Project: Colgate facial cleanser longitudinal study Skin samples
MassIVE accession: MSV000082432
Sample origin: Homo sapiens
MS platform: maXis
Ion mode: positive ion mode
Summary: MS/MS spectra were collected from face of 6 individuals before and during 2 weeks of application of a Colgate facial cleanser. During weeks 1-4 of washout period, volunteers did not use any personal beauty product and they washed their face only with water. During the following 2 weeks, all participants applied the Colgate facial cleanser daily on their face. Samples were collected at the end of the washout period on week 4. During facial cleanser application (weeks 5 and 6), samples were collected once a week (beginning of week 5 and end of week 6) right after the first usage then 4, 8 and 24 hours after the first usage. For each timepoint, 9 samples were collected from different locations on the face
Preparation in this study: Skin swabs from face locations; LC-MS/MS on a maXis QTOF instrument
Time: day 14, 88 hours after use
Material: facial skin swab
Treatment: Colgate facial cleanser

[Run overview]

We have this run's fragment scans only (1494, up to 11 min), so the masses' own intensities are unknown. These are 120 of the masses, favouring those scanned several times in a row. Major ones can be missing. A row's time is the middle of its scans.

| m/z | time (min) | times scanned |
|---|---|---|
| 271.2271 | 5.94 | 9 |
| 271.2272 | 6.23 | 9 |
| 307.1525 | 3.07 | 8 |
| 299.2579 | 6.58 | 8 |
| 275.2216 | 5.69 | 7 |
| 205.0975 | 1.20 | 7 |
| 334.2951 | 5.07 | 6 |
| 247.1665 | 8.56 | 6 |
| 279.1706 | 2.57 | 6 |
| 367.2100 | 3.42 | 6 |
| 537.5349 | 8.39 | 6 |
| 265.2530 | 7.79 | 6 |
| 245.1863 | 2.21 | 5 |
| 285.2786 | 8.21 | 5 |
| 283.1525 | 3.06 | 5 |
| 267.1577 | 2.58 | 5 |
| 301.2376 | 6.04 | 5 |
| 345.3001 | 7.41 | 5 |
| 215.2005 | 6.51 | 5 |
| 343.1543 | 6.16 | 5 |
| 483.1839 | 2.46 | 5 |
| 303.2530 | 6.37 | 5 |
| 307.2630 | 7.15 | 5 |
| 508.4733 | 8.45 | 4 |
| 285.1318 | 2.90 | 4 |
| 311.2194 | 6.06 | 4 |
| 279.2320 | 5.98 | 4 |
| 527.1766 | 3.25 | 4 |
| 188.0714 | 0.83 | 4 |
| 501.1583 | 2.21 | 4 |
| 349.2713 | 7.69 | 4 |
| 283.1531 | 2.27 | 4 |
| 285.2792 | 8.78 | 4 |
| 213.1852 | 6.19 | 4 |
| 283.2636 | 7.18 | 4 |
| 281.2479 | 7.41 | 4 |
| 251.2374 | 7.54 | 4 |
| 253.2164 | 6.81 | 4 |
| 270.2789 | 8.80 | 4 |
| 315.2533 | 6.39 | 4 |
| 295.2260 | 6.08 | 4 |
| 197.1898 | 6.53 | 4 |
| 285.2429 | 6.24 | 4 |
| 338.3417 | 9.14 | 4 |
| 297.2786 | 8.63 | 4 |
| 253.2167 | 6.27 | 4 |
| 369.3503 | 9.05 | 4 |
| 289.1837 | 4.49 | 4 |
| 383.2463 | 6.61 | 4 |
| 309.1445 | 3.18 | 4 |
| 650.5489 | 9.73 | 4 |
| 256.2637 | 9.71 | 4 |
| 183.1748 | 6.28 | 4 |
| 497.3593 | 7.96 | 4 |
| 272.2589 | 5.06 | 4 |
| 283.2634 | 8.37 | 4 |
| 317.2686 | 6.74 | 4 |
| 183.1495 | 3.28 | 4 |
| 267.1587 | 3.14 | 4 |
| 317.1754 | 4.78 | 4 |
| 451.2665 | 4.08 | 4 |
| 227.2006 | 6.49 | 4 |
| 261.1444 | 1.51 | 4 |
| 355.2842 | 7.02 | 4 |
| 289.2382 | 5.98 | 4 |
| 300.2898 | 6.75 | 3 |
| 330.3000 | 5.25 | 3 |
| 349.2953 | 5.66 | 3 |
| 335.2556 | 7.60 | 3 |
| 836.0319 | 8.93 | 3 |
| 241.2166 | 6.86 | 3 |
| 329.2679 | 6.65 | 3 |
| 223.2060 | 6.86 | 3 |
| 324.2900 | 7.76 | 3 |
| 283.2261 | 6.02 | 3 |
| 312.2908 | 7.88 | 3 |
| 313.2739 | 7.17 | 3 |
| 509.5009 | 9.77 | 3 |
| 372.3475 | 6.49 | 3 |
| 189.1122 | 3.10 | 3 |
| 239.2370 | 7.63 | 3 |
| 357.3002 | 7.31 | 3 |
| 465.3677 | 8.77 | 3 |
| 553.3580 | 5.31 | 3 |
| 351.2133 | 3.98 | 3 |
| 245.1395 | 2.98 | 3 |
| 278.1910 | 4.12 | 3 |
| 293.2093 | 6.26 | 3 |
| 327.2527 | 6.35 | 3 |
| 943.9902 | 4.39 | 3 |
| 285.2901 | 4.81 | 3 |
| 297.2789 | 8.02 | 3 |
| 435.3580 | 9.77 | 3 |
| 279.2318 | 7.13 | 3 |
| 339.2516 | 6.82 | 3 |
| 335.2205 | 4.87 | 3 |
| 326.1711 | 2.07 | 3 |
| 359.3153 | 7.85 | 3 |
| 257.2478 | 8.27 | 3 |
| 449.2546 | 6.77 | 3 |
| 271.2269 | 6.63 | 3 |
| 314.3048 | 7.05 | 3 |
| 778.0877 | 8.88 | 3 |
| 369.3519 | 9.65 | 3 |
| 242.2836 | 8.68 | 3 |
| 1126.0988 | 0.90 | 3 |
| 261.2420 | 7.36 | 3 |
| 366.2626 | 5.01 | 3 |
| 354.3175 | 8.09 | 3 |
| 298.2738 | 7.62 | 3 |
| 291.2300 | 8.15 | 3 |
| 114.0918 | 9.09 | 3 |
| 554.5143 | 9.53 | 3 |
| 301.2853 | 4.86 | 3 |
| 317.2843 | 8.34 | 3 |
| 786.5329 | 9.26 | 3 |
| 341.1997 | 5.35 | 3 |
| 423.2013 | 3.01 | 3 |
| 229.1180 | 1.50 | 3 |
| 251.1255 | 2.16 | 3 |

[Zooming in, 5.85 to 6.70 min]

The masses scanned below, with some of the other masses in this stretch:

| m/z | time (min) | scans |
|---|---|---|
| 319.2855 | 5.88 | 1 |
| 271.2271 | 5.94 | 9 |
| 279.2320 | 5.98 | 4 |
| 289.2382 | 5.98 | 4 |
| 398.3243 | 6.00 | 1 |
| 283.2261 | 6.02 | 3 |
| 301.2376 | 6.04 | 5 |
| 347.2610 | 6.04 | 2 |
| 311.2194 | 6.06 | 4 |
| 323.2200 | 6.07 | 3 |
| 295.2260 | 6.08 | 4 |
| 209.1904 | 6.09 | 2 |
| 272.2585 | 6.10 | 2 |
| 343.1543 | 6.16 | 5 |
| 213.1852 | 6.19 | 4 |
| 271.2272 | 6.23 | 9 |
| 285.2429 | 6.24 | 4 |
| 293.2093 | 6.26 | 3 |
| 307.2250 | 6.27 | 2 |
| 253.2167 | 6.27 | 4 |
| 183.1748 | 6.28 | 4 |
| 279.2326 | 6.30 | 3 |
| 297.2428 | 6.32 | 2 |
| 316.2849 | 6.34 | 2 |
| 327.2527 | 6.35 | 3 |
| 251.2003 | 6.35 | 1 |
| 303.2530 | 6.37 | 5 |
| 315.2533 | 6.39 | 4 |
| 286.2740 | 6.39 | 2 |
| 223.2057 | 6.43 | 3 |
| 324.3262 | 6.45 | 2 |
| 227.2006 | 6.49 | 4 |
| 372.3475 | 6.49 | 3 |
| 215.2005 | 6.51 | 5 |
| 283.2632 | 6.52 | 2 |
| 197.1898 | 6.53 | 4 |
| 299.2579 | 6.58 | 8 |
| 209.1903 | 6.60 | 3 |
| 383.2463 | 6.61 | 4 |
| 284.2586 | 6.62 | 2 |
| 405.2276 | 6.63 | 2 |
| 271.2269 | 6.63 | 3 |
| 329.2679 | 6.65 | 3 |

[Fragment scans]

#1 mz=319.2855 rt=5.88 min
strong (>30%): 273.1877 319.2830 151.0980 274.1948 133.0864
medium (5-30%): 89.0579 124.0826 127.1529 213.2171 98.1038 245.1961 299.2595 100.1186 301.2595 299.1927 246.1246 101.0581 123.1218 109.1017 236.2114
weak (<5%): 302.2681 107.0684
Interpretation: Ion formula C18H39O4+; adduct and structure open. This scan alone may not settle the call. Much of the strong signal is not assigned to this ion.

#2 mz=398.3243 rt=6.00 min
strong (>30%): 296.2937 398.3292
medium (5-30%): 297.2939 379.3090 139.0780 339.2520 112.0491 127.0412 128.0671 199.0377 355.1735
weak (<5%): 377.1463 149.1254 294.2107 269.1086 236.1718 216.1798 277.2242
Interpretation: Tentative composition C23H44NO4+. This scan alone may not settle the call.

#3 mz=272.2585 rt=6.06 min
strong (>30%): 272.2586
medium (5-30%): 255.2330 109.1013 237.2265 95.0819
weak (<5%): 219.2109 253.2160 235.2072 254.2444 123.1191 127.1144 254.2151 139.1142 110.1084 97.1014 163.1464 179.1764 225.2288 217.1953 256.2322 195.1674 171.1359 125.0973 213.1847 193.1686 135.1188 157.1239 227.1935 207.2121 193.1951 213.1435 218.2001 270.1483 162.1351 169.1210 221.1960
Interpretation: Ion formula C16H34NO2+; adduct and structure open.

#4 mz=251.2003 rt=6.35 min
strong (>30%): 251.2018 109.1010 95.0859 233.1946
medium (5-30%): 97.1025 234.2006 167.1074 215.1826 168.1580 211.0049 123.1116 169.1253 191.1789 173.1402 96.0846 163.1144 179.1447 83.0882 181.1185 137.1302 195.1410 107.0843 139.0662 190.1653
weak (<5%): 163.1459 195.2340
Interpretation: Losses from the precursor: C2H4O2 to 191.1789. Tentatively the lipid FA 16:3 (C16H26O2, [M+H]+).

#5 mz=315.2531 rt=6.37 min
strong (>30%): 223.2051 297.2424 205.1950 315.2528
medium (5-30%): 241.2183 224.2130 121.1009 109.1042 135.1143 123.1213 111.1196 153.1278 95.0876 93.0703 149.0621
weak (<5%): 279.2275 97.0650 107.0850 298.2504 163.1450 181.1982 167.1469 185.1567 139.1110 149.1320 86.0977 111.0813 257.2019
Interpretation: Likely formula C18H34O4 ([M+H]+, ion C18H35O4+). Likely class: Glycerolipids.

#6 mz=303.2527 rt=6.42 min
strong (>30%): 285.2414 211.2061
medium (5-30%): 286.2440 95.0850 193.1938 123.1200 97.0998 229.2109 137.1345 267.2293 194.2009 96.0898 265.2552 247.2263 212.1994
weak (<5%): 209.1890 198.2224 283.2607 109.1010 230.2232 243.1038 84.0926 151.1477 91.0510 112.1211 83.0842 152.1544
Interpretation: [M+H]+ of C17H34O4. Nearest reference: MG 14:0; the fit is partial. Branching and the place of the chain on the backbone are not determined.

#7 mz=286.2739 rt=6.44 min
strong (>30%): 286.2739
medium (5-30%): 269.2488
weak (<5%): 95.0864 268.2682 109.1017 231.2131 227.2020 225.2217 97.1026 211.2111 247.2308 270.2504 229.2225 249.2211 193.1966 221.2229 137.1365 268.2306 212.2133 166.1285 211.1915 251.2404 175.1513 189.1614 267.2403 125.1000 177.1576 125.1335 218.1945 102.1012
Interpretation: Ion formula C17H36NO2+; adduct and structure open.

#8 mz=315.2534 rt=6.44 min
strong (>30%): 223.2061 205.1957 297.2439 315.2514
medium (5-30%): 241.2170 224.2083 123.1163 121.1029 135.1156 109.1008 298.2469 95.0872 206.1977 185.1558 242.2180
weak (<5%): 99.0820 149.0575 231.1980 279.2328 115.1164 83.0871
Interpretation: Likely formula C18H34O4 ([M+H]+, ion C18H35O4+). Likely class: Glycerolipids.

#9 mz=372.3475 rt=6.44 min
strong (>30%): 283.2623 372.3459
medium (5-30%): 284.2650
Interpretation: Ion formula C22H46NO3+; adduct and structure open.

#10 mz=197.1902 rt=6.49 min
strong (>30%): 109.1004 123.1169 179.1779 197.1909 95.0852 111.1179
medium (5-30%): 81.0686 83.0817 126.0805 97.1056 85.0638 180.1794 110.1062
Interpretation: Ion formula C13H25O+; adduct and structure open.

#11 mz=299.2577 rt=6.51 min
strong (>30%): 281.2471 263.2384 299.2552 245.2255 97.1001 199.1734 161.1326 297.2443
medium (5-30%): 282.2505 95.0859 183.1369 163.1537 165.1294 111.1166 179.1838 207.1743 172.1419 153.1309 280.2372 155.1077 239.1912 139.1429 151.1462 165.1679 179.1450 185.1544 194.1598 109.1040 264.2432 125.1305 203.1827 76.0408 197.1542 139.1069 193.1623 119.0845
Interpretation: Ion formula C18H35O3+; adduct and structure open.

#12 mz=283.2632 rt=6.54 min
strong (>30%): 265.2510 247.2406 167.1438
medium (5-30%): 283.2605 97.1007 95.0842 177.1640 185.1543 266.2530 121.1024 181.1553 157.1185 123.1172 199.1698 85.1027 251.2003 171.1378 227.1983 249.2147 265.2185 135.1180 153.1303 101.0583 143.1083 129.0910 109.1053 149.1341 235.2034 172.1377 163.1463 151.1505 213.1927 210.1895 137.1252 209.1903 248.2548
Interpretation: Ion formula C18H35O2+; adduct and structure open.

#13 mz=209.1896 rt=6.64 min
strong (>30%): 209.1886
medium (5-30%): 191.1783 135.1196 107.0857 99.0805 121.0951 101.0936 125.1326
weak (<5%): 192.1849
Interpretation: Losses from the precursor: H2O to 191.1783. Likely formula C14H24O ([M+H]+, ion C14H25O+).

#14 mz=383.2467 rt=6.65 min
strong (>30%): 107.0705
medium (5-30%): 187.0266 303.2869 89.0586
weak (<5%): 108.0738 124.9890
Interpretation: Likely 2-(2-tetradecoxyethoxy)ethyl hydrogen sulfate, CCCCCCCCCCCCCCOCCOCCOS(=O)(=O)O or a close isomer (C18H38O6S, [M+H]+).

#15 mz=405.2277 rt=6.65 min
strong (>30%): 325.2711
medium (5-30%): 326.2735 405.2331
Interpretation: Elutes with scan 14, and together they fit one molecule, C18H38O6S, as [M+H]+ there and [M+Na]+ here. The ion is then C18H38NaO6S+.
Structure candidates for C18H38O6S [M+Na]+, most likely first: 2-(2-tetradecoxyethoxy)ethyl hydrogen sulfate, CCCCCCCCCCCCCCOCCOCCOS(=O)(=O)O (0.43); not listed (0.57)

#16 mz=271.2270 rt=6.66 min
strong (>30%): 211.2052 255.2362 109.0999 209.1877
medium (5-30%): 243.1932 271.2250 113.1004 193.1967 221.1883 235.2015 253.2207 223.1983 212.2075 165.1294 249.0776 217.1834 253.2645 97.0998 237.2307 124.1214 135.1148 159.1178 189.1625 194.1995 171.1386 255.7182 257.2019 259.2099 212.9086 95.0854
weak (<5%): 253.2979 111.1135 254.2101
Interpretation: Losses from the precursor: C2H4O2 to 211.2052. Likely formula C16H30O3 ([M+H]+, ion C16H31O3+).

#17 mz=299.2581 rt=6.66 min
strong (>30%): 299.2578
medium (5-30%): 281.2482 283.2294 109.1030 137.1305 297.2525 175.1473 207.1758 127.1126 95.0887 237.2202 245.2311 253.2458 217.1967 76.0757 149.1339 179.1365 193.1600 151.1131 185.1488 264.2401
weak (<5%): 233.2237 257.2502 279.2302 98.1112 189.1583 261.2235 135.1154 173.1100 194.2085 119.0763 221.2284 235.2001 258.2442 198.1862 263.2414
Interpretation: Losses from the precursor: H2O to 281.2482. Ion formula C18H35O3+; adduct and structure open.

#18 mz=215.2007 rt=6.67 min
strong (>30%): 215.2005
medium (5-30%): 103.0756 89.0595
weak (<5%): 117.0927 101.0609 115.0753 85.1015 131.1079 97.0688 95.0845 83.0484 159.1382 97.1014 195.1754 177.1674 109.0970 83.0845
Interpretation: Likely formula C13H26O2 ([M+H]+, ion C13H27O2+).

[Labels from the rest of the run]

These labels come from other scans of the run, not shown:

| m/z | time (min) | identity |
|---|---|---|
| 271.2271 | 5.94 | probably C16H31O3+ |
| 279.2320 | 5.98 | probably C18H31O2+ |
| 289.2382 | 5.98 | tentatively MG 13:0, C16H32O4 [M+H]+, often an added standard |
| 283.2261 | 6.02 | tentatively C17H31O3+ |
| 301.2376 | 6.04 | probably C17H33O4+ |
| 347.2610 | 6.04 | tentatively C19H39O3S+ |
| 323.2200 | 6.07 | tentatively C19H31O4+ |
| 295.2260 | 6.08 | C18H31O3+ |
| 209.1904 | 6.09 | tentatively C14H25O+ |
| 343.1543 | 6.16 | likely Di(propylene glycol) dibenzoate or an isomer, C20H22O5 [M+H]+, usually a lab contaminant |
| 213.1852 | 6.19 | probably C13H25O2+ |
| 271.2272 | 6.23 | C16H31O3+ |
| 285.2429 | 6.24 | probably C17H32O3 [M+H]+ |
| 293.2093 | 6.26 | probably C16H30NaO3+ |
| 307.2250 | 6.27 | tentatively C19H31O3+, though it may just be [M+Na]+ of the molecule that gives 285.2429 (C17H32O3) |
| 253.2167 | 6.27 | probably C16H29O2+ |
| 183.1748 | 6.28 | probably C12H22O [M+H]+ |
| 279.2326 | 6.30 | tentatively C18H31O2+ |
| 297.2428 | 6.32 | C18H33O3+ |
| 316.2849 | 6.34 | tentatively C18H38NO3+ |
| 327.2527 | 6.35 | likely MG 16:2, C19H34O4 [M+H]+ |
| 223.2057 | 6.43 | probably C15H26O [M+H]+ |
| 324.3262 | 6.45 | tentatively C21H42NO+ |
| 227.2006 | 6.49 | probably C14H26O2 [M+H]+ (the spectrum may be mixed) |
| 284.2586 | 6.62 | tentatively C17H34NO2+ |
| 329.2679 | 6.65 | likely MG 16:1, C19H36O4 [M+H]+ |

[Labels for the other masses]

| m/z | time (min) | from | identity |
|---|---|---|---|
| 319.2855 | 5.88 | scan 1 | probably C18H39O4+ (the spectrum may be mixed) |
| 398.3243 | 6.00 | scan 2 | tentatively C23H44NO4+ |
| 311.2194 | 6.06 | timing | probably [M+Na]+ of the molecule that gives 289.2382 (tentatively MG 13:0), often an added standard |
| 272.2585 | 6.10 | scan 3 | C16H34NO2+ |
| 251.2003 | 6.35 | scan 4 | tentatively FA 16:3, C16H26O2 [M+H]+ |
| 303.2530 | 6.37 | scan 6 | tentatively MG 14:0 or an isomer, C17H34O4 [M+H]+ |
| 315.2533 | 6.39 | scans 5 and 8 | probably C18H34O4 [M+H]+ |
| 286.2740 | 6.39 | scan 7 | C17H36NO2+ |
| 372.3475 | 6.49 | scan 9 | C22H46NO3+ |
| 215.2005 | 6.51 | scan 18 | probably C13H26O2 [M+H]+ |
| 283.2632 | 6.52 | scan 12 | C18H35O2+ |
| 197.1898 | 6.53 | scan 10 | C13H25O+ |
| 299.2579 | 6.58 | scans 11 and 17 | C18H35O3+ |
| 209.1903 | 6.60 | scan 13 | probably C14H24O [M+H]+ |
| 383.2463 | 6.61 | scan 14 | likely 2-(2-tetradecoxyethoxy)ethyl hydrogen sulfate or an isomer, C18H38O6S [M+H]+, usually a lab contaminant |
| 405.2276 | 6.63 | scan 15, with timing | probably [M+Na]+ of the molecule that gives 383.2463 (C18H38O6S), usually a lab contaminant |
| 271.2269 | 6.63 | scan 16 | probably C16H30O3 [M+H]+ |

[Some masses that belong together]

- At 5.98 min, 2 masses probably come from one molecule, tentatively MG 13:0 (C16H32O4), often an added standard: 289.2382 [M+H]+ and 311.2194 [M+Na]+.
- At 6.61 min, 2 masses probably come from one molecule, likely 2-(2-tetradecoxyethoxy)ethyl hydrogen sulfate or an isomer (C18H38O6S), usually a lab contaminant: 383.2463 [M+H]+ and 405.2276 [M+Na]+.